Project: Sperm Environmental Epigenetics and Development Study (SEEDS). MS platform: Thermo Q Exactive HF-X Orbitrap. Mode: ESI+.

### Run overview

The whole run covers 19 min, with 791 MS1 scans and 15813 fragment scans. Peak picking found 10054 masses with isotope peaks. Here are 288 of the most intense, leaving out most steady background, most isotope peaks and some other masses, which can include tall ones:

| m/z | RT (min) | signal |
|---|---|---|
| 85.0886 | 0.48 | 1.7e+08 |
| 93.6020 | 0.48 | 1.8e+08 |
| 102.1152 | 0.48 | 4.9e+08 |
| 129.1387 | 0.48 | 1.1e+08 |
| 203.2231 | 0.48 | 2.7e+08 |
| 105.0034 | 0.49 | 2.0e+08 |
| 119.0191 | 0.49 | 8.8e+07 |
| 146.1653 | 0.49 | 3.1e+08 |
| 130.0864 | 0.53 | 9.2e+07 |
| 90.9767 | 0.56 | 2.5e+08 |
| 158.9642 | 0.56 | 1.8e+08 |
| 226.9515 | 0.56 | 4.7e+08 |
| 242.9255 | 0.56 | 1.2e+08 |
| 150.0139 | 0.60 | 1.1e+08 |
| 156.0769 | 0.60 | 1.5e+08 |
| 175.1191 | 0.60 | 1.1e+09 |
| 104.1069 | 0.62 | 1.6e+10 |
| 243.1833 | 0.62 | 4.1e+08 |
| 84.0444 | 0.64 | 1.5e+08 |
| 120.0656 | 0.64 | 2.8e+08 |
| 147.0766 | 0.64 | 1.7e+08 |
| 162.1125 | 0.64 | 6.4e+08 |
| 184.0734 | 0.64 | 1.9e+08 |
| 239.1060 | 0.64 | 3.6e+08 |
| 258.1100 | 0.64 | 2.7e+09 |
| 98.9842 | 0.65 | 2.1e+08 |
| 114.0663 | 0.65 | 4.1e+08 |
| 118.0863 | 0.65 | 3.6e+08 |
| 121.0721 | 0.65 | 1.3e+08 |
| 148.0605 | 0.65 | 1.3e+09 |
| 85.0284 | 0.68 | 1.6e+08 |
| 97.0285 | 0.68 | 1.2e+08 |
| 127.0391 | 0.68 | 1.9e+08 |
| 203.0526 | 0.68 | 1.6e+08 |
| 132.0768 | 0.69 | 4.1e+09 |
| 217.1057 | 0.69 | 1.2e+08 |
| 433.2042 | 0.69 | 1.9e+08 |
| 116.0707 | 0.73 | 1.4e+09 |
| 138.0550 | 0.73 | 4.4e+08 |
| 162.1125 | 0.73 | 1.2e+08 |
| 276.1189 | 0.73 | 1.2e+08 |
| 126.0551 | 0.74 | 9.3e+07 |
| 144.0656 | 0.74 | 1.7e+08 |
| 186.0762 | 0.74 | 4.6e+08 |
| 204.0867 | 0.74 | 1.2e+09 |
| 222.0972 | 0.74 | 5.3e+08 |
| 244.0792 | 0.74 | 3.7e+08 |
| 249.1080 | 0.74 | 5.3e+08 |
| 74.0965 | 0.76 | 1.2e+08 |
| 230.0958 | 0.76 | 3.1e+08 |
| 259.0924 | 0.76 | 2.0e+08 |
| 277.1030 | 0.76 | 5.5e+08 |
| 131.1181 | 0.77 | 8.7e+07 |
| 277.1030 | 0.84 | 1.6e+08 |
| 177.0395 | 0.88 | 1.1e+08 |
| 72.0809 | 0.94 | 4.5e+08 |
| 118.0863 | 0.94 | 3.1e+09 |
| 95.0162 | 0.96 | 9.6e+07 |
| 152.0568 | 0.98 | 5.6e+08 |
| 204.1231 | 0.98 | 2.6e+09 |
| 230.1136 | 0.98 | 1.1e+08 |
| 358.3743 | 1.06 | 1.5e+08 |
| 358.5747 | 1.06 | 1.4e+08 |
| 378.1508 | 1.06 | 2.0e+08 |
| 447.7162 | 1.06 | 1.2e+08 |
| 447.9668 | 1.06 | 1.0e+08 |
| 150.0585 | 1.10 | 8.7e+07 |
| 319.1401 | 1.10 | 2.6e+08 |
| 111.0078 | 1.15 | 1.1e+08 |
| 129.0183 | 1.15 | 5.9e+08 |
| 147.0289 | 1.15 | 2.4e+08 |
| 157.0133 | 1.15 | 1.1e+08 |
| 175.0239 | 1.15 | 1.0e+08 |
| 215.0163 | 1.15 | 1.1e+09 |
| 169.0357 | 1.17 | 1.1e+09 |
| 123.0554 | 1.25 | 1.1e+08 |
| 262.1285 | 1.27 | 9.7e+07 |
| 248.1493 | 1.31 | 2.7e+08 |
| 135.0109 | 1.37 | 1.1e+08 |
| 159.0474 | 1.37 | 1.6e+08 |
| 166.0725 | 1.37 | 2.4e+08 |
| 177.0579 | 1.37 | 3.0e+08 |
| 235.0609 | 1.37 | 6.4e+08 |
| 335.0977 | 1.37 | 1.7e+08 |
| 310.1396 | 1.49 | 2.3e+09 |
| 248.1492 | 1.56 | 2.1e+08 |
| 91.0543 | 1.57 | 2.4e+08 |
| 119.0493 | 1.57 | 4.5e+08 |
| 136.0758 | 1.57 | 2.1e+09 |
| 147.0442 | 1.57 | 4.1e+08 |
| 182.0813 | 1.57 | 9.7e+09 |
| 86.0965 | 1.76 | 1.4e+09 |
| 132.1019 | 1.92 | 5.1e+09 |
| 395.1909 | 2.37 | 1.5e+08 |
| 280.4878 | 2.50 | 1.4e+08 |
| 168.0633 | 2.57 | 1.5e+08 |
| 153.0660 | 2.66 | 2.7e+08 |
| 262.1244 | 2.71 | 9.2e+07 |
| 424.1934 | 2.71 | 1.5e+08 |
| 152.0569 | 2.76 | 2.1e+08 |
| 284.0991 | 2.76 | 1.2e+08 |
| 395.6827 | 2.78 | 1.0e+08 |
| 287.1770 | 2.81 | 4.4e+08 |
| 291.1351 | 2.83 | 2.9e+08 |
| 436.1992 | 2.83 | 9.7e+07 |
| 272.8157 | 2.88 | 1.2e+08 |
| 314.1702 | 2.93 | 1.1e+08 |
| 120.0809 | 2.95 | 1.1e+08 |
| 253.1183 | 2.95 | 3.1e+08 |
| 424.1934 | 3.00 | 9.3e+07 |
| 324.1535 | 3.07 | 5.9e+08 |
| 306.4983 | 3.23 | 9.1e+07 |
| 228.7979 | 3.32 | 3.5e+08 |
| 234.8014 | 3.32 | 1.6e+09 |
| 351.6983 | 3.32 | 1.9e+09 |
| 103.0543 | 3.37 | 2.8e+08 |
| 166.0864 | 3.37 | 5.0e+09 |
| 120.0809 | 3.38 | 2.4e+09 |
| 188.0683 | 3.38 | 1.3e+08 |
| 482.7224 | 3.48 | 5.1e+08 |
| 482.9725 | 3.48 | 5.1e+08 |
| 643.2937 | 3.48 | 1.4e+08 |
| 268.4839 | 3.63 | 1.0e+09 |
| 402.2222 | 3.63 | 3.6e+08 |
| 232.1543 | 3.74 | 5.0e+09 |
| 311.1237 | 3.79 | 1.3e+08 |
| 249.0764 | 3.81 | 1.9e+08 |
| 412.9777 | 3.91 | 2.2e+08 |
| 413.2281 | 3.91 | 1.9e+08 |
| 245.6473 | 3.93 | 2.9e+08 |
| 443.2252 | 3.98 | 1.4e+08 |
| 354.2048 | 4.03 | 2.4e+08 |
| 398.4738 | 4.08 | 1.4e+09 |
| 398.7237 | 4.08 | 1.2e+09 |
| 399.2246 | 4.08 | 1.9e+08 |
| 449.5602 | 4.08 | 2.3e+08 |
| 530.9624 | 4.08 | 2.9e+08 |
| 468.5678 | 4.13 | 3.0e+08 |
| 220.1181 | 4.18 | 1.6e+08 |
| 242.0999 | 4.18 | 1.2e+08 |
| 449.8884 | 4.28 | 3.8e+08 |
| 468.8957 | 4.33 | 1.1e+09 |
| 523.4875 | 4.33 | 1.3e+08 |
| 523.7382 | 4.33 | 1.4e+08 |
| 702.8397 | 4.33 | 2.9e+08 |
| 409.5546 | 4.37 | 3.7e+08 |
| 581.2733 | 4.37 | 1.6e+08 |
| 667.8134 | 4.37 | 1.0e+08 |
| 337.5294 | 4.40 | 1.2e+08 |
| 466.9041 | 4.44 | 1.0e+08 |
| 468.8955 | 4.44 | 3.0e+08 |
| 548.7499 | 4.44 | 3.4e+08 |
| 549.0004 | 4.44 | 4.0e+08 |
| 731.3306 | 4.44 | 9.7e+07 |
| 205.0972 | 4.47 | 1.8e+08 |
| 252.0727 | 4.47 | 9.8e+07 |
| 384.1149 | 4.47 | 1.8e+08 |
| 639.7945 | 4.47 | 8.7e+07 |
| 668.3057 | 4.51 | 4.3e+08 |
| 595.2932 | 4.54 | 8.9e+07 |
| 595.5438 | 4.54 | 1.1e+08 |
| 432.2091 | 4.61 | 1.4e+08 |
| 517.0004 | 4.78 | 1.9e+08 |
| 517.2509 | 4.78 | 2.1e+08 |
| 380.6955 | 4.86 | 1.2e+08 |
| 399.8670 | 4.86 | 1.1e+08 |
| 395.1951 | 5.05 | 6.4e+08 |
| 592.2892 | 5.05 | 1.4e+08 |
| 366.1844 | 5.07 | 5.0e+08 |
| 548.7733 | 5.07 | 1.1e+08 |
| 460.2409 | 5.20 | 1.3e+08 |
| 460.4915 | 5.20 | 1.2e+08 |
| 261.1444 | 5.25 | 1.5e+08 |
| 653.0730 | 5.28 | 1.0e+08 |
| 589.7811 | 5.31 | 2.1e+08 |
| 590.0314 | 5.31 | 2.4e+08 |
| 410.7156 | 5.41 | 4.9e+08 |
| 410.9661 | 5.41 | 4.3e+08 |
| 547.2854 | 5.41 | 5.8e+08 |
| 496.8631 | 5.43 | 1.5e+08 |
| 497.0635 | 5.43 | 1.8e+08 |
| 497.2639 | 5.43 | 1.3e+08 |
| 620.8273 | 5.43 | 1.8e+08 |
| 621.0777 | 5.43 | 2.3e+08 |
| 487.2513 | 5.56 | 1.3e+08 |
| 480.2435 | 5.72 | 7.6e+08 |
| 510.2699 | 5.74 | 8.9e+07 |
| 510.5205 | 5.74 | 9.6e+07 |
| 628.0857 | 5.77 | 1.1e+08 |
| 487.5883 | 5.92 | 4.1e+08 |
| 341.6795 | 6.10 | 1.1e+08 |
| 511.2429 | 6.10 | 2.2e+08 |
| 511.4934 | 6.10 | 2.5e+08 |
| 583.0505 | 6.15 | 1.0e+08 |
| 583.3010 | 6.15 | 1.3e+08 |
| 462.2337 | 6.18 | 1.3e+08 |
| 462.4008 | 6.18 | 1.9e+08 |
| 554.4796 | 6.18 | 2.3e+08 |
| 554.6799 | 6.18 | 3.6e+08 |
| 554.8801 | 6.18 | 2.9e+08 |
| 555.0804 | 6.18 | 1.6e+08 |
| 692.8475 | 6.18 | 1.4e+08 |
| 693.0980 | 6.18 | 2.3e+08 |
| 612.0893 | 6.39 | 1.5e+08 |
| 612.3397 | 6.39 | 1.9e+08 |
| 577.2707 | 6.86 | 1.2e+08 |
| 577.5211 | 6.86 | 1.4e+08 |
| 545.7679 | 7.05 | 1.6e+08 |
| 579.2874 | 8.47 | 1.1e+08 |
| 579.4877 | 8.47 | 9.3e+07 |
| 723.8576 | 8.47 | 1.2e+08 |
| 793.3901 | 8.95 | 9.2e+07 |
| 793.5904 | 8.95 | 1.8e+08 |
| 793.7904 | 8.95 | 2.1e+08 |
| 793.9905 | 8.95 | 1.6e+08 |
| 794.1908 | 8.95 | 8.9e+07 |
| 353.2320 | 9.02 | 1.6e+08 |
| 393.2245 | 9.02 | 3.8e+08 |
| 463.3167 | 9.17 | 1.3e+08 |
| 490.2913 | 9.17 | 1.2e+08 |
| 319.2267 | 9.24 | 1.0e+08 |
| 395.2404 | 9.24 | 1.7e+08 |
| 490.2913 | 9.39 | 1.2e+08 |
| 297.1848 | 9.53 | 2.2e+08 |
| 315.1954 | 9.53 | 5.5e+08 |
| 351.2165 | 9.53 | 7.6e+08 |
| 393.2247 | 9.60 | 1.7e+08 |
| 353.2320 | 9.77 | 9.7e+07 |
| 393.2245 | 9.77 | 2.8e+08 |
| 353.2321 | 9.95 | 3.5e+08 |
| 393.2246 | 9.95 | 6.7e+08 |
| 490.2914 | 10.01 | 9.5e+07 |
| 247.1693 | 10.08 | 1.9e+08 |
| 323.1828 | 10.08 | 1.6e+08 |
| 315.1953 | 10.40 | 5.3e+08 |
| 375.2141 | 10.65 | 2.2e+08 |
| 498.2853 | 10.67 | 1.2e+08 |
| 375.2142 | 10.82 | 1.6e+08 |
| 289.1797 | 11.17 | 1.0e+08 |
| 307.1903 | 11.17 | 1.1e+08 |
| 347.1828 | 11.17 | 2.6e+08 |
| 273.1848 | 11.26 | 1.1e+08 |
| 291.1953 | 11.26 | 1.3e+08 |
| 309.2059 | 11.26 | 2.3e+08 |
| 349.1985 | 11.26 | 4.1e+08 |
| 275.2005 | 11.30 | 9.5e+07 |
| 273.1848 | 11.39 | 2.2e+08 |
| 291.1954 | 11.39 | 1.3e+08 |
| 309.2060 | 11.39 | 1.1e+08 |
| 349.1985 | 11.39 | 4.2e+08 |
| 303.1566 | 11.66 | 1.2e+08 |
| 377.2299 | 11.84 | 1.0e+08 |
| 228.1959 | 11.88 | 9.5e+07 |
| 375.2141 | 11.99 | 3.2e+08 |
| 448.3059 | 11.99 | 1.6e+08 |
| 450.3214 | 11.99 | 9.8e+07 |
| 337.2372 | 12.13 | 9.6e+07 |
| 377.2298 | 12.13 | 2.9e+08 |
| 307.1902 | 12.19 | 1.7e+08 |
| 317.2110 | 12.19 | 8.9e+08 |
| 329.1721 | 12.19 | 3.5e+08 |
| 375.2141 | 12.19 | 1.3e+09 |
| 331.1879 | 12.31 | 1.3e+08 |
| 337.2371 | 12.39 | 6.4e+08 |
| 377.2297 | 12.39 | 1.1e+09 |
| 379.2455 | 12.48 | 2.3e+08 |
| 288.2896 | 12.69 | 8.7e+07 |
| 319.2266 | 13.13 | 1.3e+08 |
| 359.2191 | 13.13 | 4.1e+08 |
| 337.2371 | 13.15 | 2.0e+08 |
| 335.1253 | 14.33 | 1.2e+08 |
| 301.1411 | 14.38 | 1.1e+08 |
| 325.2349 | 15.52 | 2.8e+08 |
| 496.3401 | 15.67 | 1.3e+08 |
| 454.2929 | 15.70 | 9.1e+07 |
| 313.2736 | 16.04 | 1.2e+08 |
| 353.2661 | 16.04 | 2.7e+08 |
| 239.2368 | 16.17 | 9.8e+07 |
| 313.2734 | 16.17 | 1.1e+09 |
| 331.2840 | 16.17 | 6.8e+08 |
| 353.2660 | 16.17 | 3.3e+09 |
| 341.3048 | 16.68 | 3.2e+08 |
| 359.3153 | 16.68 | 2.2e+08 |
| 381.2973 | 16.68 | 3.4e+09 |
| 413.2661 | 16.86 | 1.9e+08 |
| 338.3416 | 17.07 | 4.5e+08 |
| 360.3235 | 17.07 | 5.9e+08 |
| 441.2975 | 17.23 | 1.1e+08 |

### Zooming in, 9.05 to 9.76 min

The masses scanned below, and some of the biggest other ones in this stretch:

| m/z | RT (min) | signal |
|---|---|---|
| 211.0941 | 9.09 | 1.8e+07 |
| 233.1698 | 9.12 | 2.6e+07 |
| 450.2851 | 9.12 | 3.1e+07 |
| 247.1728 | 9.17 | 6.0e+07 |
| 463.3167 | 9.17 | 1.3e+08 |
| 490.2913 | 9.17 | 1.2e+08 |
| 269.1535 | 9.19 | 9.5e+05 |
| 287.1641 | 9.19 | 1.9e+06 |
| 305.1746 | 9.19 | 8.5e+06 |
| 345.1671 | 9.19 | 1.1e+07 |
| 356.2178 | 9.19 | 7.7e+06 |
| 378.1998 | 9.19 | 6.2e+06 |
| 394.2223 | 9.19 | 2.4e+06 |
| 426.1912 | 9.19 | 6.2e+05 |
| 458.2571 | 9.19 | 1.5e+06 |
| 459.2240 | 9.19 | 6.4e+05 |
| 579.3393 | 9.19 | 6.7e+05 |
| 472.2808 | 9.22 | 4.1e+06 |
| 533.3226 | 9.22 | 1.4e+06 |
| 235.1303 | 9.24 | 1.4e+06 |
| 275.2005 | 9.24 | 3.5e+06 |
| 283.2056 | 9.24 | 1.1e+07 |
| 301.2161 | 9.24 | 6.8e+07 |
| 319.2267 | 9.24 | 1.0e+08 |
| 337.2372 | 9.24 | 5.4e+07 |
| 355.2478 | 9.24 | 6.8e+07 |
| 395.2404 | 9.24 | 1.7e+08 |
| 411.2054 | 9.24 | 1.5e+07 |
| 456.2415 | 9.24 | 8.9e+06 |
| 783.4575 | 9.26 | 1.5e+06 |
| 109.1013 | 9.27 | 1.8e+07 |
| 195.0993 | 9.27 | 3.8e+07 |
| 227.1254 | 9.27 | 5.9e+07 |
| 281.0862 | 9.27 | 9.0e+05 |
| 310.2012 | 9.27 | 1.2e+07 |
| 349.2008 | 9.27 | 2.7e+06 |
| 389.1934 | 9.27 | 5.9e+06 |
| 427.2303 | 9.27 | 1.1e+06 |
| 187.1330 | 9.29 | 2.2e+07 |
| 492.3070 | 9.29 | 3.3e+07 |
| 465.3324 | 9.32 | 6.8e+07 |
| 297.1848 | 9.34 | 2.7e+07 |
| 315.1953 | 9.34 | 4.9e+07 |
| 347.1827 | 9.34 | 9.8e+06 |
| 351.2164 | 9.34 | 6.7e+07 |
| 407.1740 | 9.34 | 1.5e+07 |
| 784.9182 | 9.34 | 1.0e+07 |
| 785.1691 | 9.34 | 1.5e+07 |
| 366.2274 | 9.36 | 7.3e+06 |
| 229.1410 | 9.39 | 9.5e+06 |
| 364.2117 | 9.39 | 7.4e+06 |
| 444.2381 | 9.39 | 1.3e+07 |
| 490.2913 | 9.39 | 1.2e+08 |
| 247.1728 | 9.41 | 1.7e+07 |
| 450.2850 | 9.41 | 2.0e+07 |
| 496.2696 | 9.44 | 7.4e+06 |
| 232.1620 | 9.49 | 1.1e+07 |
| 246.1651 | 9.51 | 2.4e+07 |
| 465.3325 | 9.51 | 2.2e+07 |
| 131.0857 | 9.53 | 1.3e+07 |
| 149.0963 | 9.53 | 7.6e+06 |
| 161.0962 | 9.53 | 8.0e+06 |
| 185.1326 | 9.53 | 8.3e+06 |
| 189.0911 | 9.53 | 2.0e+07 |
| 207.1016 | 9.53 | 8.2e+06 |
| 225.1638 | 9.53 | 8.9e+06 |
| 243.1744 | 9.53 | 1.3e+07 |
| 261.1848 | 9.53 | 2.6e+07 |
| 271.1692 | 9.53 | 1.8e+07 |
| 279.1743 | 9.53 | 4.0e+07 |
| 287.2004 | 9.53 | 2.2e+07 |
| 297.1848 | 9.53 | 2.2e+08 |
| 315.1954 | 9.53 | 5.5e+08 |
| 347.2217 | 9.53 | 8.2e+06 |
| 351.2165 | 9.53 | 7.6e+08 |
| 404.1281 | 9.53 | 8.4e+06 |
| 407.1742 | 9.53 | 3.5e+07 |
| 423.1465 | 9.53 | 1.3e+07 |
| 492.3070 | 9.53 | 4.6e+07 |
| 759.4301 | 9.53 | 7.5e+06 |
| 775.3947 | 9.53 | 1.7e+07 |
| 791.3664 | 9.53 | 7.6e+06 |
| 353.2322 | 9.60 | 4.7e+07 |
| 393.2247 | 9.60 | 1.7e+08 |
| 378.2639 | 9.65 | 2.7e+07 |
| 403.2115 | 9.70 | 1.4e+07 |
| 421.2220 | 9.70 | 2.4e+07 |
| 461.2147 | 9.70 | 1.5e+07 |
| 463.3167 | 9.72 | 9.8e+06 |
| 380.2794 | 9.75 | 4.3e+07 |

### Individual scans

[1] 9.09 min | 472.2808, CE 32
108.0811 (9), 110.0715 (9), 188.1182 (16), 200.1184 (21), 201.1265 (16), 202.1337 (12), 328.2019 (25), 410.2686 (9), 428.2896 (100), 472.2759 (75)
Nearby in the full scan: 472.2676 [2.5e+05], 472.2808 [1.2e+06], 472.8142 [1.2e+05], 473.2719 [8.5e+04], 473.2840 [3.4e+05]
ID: Small ions: 110.0715 C5H8N3+, 108.0811 C7H10N+.

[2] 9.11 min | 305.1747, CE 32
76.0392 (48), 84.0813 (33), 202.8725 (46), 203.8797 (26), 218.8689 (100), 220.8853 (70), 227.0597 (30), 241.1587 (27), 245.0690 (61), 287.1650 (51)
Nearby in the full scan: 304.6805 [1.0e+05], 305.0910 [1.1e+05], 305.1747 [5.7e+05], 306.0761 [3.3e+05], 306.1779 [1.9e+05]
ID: Precursor loses H2O to 287.1650, CH2O2 + H2O to 241.1587. Small ions: 84.0813 C5H10N+, 76.0392 C2H6NO2+.

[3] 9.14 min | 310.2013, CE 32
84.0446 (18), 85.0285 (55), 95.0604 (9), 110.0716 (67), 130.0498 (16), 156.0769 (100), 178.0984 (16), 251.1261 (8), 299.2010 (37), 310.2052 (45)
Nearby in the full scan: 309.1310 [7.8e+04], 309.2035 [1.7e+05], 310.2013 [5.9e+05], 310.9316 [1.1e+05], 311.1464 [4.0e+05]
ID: Composition C17H28NO4+; not identified further. A better scan would help confirm this.

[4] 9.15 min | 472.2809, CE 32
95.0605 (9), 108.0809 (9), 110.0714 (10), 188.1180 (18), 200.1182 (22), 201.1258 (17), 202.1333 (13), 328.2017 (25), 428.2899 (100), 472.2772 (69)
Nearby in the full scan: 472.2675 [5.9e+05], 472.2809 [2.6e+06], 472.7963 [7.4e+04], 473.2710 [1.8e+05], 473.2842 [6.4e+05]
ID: Ranked ion formulas (unconfirmed): C26H38N3O5+, score 0.88. If right, neutral C26H37N3O5, [M+H]+. Assuming C26H38N3O5+: peaks explained: 428.2899 C25H38N3O3+, 328.2017 C19H26N3O2+, 202.1333 C12H16N3+, 200.1182 C12H14N3+, 188.1180 C11H14N3+, 110.0714 C5H8N3+, 108.0809 C7H10N+, 95.0605 C5H7N2+.

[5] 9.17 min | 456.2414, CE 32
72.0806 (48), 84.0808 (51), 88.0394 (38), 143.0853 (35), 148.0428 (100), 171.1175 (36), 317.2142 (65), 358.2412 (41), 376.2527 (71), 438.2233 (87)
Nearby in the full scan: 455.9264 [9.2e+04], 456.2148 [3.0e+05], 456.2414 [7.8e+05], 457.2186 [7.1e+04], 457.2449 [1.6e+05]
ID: Composition C23H38NO6S+; not identified further. A better scan would help confirm this. Confidence 0.97.
Peak assignments:
72.0806 C4H10N+
84.0808 C5H10N+
88.0394 C3H6NO2+
143.0853 C11H11+
148.0428 C5H10NO2S+
171.1175 C13H15+
317.2142 C17H33O3S+
358.2412 C19H36NO3S+ (C4H2O3 lost)

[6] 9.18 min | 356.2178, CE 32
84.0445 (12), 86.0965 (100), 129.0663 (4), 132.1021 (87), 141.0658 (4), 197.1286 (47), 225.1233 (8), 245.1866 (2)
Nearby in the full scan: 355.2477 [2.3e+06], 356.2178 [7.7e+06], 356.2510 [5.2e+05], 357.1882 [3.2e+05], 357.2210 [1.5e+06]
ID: Composition C17H30N3O5+; not identified further. Confidence 1.00.
Peak assignments:
84.0445 C4H6NO+
86.0965 C5H12N+
129.0663 C5H9N2O2+
132.1021 C6H14NO2+
197.1286 C10H17N2O2+
225.1233 C11H17N2O3+

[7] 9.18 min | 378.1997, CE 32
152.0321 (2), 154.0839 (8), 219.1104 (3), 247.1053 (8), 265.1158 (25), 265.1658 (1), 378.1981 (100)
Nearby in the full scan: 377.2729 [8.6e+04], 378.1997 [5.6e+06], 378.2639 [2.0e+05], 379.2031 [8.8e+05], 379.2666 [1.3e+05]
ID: Ranked ion formulas (unconfirmed): C17H29N3NaO5+, score 0.35.

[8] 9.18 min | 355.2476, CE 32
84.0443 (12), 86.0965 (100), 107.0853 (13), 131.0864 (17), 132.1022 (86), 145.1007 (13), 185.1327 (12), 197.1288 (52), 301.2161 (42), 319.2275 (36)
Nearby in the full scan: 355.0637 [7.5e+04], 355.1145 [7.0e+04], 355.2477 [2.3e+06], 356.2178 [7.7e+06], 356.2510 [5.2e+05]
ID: Precursor loses 2 H2O to 319.2275, 3 H2O to 301.2161. Small ions: 132.1022 C6H14NO2+, 107.0853 C8H11+, 86.0965 C5H12N+, 84.0443 C4H6NO+.

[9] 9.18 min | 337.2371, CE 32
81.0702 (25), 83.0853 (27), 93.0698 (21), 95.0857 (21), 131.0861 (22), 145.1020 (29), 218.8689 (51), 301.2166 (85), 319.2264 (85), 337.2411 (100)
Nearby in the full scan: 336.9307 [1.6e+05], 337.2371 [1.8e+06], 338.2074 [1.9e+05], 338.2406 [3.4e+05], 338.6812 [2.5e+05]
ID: Precursor loses H2O to 319.2264, 2 H2O to 301.2166. Small ions: 131.0861 C10H11+, 95.0857 C7H11+, 93.0698 C7H9+, 83.0853 C6H11+, 81.0702 C6H9+.

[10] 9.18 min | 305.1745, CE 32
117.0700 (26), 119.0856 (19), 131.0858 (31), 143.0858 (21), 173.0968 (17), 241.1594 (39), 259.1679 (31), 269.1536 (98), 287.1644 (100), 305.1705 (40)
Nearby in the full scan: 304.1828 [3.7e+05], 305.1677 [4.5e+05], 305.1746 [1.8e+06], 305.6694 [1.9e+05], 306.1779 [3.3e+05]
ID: Composition C18H25O4+; not identified further. Confidence 1.00.
Peak assignments:
117.0700 C9H9+
119.0856 C9H11+
131.0858 C10H11+
143.0858 C11H11+
173.0968 C12H13O+
241.1594 C17H21O+ (CH2O2 + H2O lost)
269.1536 C18H21O2+ (2 H2O lost)
287.1644 C18H23O3+ (H2O lost)

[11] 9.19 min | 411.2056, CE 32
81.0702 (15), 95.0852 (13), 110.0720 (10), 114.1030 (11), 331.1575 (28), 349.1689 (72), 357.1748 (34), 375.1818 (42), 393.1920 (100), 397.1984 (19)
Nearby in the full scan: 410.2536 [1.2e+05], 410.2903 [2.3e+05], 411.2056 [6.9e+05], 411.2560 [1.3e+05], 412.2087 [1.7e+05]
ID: Precursor loses 3 H2O to 357.1748. Small ions: 114.1030 C5H12N3+, 95.0852 C7H11+, 81.0702 C6H9+.

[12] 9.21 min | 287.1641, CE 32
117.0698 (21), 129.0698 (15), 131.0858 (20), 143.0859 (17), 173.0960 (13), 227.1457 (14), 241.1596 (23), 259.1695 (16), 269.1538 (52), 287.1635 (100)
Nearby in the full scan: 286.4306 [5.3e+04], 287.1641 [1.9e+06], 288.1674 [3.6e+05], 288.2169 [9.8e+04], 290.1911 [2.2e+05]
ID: Appears at about the same time as scan 10, and the two masses fit one molecule, C18H24O4, as [M+H]+ there and [M+H-H2O]+ here. So this ion is probably C18H23O3+.
Peak assignments:
117.0698 C9H9+
129.0698 C10H9+
131.0858 C10H11+
143.0859 C11H11+
173.0960 C12H13O+
241.1596 C17H21O+ (CH2O2 lost)
259.1695 C17H23O2+ (CO lost)
269.1538 C18H21O2+ (H2O lost)
287.1635 precursor

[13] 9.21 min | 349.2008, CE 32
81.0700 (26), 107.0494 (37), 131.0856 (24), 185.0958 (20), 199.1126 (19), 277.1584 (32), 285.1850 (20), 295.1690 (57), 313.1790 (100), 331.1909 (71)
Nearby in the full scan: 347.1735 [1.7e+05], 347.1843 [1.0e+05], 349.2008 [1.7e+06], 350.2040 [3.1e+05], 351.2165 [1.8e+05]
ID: C20H29O5+; most likely C20H28O5 as [M+H]+. No structure assigned. Confidence 0.76.
Peak assignments:
81.0700 C6H9+
107.0494 C7H7O+
131.0856 C10H11+
185.0958 C13H13O+
199.1126 C14H15O+
277.1584 C20H21O+
285.1850 C19H25O2+ (CH2O2 + H2O lost)
295.1690 C20H23O2+ (3 H2O lost)
331.1909 C20H27O4+ (H2O lost)

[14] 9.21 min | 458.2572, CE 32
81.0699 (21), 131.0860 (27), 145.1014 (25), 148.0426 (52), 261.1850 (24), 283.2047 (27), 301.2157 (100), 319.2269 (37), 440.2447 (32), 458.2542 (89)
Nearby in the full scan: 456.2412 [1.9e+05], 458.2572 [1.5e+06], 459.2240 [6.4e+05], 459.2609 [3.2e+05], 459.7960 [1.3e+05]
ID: Small ions: 145.1014 C11H13+, 131.0860 C10H11+, 81.0699 C6H9+. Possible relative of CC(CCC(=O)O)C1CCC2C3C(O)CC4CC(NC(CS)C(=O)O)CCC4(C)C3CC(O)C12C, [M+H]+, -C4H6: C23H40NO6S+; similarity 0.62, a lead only.

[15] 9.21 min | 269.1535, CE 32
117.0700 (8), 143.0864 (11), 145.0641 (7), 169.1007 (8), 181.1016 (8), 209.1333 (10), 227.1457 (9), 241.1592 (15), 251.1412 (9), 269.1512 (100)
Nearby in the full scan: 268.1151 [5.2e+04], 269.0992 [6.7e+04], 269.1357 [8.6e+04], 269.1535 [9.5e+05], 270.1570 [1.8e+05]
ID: Appears at about the same time as scan 10, and together they fit one molecule, C18H24O4, as [M+H]+ there and [M+H-2H2O]+ here. Without that clue: Precursor loses CO to 241.1592, C2H4O2 to 209.1333. Small ions: 117.0700 C9H9+.

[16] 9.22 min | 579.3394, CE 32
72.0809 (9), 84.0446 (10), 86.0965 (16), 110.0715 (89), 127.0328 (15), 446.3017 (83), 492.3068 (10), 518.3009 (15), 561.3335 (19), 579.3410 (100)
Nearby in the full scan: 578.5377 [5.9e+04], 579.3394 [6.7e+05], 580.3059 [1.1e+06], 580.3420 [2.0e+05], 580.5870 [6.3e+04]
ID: Small ions: 110.0715 C5H8N3+, 86.0965 C5H12N+, 84.0446 C4H6NO+, 72.0809 C4H10N+. Ranked ion formulas (unconfirmed): C29H47N4O8+, score 0.13.

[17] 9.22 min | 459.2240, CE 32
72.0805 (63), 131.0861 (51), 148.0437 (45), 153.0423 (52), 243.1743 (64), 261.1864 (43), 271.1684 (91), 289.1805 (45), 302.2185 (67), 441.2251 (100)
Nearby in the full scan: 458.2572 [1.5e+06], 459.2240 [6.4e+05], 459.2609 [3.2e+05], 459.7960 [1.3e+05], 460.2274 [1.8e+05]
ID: Small ions: 131.0861 C10H11+, 72.0805 C4H10N+.

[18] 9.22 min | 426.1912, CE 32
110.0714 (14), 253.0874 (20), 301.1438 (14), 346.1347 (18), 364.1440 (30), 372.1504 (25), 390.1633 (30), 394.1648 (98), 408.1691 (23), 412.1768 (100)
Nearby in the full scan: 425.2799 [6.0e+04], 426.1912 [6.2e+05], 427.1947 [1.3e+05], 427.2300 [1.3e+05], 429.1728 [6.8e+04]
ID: Precursor loses CH4O to 394.1648. Small ions: 110.0714 C5H8N3+.

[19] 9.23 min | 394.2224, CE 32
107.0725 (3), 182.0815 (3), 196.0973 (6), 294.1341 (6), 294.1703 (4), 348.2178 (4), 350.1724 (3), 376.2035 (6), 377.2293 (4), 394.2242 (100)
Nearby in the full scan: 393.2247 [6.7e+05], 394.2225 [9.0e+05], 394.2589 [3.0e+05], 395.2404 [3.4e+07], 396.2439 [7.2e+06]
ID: Ion formula probably C21H32NO6+. Confidence 0.59.
Peak assignments:
107.0725 C7H9N+•
182.0815 C9H12NO3+
196.0973 C10H14NO3+
294.1341 C15H20NO5+
294.1703 C16H24NO4+
348.2178 C20H30NO4+ (CH2O2 lost)
350.1724 C19H26O6+•
394.2242 precursor

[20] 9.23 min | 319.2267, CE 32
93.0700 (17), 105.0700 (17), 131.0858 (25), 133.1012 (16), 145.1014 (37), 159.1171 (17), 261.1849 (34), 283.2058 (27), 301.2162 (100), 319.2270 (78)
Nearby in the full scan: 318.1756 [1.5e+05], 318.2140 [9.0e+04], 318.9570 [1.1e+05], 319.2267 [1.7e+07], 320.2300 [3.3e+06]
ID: Composition C20H31O3+; not identified further. Confidence 1.00.
Peak assignments:
93.0700 C7H9+
105.0700 C8H9+
131.0858 C10H11+
133.1012 C10H13+
145.1014 C11H13+
159.1171 C12H15+
261.1849 C17H25O2+ (C3H6O lost)
283.2058 C20H27O+ (2 H2O lost)
301.2162 C20H29O2+ (H2O lost)
319.2270 precursor

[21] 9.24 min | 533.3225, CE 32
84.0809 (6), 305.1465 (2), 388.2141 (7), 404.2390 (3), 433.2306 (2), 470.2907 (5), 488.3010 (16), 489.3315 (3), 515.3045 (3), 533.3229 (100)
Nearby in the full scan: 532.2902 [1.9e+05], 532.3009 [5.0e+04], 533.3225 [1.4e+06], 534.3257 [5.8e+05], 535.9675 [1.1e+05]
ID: Ion formula probably C29H45N2O7+. This ion alone may not settle the call. Confidence 0.69.
Peak assignments:
84.0809 C5H10N+
470.2907 C28H40NO5+ (CH5NO2 lost)
488.3010 C28H42NO6+ (CH3NO lost)
489.3315 C28H45N2O5+ (CO2 lost)
533.3229 precursor

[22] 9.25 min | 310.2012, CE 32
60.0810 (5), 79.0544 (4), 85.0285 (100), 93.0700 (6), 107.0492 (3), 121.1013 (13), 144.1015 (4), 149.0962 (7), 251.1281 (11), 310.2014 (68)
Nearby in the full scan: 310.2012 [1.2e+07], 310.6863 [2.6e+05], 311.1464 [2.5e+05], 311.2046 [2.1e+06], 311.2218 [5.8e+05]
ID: Fragments are those of a acylcarnitine. Mass fits CAR 10:3, C17H27NO4, as [M+H]+.
Peak assignments:
60.0810 C3H10N+
79.0544 C6H7+
85.0285 C4H5O2+
93.0700 C7H9+
121.1013 C9H13+
149.0962 C10H13O+
251.1281 C14H19O4+ (C3H9N lost)
310.2014 precursor

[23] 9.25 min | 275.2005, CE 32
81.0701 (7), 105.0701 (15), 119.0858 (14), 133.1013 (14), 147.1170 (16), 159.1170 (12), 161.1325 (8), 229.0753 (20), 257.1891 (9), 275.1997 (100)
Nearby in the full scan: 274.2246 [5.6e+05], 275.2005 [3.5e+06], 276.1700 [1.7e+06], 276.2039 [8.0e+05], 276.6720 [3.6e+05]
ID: Composition C18H27O2+; not identified further. Confidence 1.00. Likely class: Fatty Acyls.
Peak assignments:
81.0701 C6H9+
105.0701 C8H9+
119.0858 C9H11+
133.1013 C10H13+
147.1170 C11H15+
159.1170 C12H15+
161.1325 C12H17+
275.1997 precursor

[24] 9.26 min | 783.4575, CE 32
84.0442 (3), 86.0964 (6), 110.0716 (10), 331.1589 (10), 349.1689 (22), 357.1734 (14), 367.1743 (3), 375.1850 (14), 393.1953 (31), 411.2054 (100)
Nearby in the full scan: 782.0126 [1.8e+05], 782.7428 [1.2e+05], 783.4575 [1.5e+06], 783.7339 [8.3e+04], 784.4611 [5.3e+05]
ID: Small ions: 110.0716 C5H8N3+, 86.0964 C5H12N+.

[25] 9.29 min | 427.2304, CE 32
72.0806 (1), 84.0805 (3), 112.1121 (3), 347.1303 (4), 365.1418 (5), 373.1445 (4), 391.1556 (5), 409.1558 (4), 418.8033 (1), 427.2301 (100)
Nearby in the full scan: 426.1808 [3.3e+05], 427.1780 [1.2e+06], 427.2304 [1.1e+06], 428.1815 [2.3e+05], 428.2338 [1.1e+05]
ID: Small ions: 112.1121 C7H14N+, 84.0805 C5H10N+, 72.0806 C4H10N+. The spectrum may be mixed.

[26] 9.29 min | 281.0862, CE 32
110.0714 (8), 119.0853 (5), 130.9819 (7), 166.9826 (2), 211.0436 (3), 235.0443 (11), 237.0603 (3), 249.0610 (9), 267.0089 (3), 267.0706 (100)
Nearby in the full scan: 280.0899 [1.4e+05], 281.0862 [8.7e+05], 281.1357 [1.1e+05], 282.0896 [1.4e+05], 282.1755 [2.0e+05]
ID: Precursor loses C2H6O to 235.0443. Small ions: 110.0714 C5H8N3+.

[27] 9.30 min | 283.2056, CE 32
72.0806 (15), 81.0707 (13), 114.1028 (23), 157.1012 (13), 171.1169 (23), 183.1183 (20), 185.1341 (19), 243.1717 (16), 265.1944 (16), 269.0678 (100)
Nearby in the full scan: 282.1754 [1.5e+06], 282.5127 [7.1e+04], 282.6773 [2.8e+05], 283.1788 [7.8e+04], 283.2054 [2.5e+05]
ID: Comes out with scan 20, and the two masses fit one molecule, C20H30O3, as [M+H]+ there and [M+H-2H2O]+ here. From this scan alone: Small ions: 171.1169 C13H15+, 157.1012 C12H13+, 72.0806 C4H10N+. The spectrum may be mixed.

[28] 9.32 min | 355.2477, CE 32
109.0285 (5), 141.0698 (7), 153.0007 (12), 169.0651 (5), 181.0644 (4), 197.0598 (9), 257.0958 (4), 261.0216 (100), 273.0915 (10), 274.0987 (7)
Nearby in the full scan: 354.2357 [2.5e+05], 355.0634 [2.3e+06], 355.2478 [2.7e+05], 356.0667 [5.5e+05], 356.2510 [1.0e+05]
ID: Composition C20H35O5+; not identified further. A better scan would help confirm this. Much of the strong signal is not assigned to this ion. The spectrum may be mixed.

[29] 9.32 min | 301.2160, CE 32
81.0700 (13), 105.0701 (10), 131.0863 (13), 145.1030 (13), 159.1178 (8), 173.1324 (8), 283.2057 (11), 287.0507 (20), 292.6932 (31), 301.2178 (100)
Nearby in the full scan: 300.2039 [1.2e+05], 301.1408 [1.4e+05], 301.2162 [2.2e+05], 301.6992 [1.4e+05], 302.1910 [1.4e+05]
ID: Appears at about the same time as scan 20, and the two masses fit one molecule, C20H30O3, as [M+H]+ there and [M+H-H2O]+ here. From this scan alone: Precursor loses H2O to 283.2057. Small ions: 173.1324 C13H17+, 105.0701 C8H9+, 81.0700 C6H9+. The spectrum may be mixed.

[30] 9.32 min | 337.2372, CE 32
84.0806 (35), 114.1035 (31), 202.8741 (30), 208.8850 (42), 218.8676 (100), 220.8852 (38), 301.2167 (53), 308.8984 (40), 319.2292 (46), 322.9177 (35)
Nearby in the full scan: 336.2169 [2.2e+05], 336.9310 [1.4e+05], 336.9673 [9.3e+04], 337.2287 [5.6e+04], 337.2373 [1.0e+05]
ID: Comes out with scan 28, and the two masses fit one molecule, C20H34O5, as [M+H]+ there and [M+H-H2O]+ here. Going by this scan only: Precursor loses 2 H2O to 301.2167. Small ions: 84.0806 C5H10N+. The spectrum may be mixed.

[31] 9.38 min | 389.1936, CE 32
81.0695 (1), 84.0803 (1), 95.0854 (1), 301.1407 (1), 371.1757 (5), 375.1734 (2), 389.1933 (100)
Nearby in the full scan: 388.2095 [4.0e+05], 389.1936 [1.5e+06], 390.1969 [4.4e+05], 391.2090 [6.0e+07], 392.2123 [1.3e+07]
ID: Small ions: 95.0854 C7H11+, 81.0695 C6H9+.

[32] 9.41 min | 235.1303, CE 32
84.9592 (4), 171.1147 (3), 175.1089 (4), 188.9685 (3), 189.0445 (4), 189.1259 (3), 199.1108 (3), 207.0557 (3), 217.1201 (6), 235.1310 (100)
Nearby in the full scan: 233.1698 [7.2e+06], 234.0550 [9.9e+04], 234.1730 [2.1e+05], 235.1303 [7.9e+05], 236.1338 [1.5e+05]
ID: Ion formula probably C12H20NaO3+.

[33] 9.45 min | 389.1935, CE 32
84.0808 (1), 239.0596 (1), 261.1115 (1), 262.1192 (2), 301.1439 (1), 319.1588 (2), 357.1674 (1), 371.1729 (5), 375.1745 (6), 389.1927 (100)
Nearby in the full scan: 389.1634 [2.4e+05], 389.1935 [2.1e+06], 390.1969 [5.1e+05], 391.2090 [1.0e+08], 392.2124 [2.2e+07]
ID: Precursor loses CH4O to 357.1674. Small ions: 84.0808 C5H10N+.

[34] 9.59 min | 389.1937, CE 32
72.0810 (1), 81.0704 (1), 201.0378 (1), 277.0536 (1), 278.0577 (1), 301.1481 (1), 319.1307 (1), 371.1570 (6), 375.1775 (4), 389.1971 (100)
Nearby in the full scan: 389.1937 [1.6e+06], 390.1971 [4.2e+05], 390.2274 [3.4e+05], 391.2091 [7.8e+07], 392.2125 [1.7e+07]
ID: Small ions: 81.0704 C6H9+, 72.0810 C4H10N+.

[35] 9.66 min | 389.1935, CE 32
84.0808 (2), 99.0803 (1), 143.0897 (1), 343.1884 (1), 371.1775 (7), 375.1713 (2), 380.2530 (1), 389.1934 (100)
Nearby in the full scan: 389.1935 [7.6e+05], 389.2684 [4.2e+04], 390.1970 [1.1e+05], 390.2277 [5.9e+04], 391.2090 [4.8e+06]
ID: Precursor loses CH2O2 to 343.1884. Small ions: 99.0803 C6H11O+, 84.0808 C5H10N+.

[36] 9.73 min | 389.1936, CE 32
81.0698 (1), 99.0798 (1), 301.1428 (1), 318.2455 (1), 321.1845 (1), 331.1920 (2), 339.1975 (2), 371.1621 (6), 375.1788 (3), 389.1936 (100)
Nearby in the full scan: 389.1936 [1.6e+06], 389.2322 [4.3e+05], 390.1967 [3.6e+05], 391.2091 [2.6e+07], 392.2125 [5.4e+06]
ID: Small ions: 81.0698 C6H9+.

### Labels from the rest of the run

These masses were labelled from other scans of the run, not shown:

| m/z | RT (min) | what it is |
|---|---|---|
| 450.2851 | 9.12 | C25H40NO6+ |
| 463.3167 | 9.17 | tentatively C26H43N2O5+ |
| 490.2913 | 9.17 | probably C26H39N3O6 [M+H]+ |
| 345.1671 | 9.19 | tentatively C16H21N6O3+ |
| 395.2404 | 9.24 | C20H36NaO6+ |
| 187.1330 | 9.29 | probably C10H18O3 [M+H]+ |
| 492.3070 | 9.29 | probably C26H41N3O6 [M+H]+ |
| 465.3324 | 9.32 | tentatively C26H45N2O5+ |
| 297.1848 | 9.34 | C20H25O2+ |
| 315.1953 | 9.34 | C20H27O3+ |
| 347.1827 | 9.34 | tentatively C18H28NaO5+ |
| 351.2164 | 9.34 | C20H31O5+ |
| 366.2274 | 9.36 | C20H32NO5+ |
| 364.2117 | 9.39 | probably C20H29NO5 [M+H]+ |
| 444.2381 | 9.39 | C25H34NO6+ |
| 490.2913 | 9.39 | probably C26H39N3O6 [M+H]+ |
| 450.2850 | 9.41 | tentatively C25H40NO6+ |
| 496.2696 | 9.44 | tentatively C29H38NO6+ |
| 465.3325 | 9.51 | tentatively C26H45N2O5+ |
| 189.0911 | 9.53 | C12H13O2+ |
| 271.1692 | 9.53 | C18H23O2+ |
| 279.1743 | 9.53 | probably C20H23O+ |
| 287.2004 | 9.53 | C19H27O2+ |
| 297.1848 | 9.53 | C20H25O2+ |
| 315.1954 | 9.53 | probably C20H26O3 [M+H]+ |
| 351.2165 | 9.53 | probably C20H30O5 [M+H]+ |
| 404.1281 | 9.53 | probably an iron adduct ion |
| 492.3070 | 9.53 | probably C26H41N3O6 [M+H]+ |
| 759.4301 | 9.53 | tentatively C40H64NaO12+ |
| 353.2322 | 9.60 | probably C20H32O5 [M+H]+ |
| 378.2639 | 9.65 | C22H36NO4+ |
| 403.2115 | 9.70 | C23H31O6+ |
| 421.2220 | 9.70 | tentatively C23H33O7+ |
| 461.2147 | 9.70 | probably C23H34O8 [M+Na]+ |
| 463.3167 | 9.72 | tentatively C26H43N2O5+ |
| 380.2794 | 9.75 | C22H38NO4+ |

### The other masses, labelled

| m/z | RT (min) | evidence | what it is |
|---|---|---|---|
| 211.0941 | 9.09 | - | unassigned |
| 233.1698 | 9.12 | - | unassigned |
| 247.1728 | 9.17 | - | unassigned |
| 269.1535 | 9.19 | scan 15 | unassigned |
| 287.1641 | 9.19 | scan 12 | C18H23O3+ |
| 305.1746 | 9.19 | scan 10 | C18H25O4+ |
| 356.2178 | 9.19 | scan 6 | C17H30N3O5+ |
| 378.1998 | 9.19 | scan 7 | unassigned |
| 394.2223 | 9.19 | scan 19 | tentatively C21H32NO6+ |
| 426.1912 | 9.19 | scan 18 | unassigned |
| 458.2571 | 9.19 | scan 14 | unassigned |
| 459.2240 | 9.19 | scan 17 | unassigned |
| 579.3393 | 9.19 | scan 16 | unassigned |
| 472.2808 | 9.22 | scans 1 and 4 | unassigned |
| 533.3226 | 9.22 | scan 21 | tentatively C29H45N2O7+ |
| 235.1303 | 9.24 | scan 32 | tentatively C12H20NaO3+ |
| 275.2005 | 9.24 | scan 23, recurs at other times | C18H27O2+ (perhaps background, or a peak's tail) |
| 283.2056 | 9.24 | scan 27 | unassigned |
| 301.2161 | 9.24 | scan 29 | unassigned |
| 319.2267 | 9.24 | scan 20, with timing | probably [M+H-2H2O]+ of the molecule that gives 355.2478 (C20H34O5) |
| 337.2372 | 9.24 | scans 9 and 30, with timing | probably [M+H-H2O]+ of the molecule that gives 355.2478 (C20H34O5) |
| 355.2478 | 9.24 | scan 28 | probably C20H35O5+ (the spectrum may be mixed), which with 337.2372 and 319.2267 fits [M+H]+ of C20H34O5 |
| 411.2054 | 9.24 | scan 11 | unassigned |
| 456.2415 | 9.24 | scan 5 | probably C23H38NO6S+ |
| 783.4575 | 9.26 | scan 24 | unassigned |
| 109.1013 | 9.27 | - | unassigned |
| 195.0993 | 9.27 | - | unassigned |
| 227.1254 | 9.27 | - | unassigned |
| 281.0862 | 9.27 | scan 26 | unassigned |
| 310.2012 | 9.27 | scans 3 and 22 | CAR 10:3, C17H27NO4 [M+H]+ |
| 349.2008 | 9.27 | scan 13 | probably C20H28O5 [M+H]+ |
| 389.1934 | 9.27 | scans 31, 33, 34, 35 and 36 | unassigned |
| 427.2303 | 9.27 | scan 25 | unassigned |
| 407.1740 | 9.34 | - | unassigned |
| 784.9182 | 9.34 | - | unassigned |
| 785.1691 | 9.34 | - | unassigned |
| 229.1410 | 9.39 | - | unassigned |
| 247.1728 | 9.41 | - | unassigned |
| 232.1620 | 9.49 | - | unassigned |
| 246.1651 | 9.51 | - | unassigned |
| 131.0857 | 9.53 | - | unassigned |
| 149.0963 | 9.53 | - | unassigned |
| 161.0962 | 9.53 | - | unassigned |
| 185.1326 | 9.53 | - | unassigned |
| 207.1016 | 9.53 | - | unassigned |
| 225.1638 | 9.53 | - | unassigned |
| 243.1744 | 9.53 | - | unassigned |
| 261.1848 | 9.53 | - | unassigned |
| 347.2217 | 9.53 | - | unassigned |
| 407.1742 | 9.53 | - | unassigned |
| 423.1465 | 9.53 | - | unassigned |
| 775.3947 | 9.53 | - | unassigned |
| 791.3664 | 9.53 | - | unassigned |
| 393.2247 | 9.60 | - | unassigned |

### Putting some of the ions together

- At 9.24 min, 3 masses probably come from one molecule, C20H34O5: 355.2478 [M+H]+, 337.2372 [M+H-H2O]+ and 319.2267 [M+H-2H2O]+.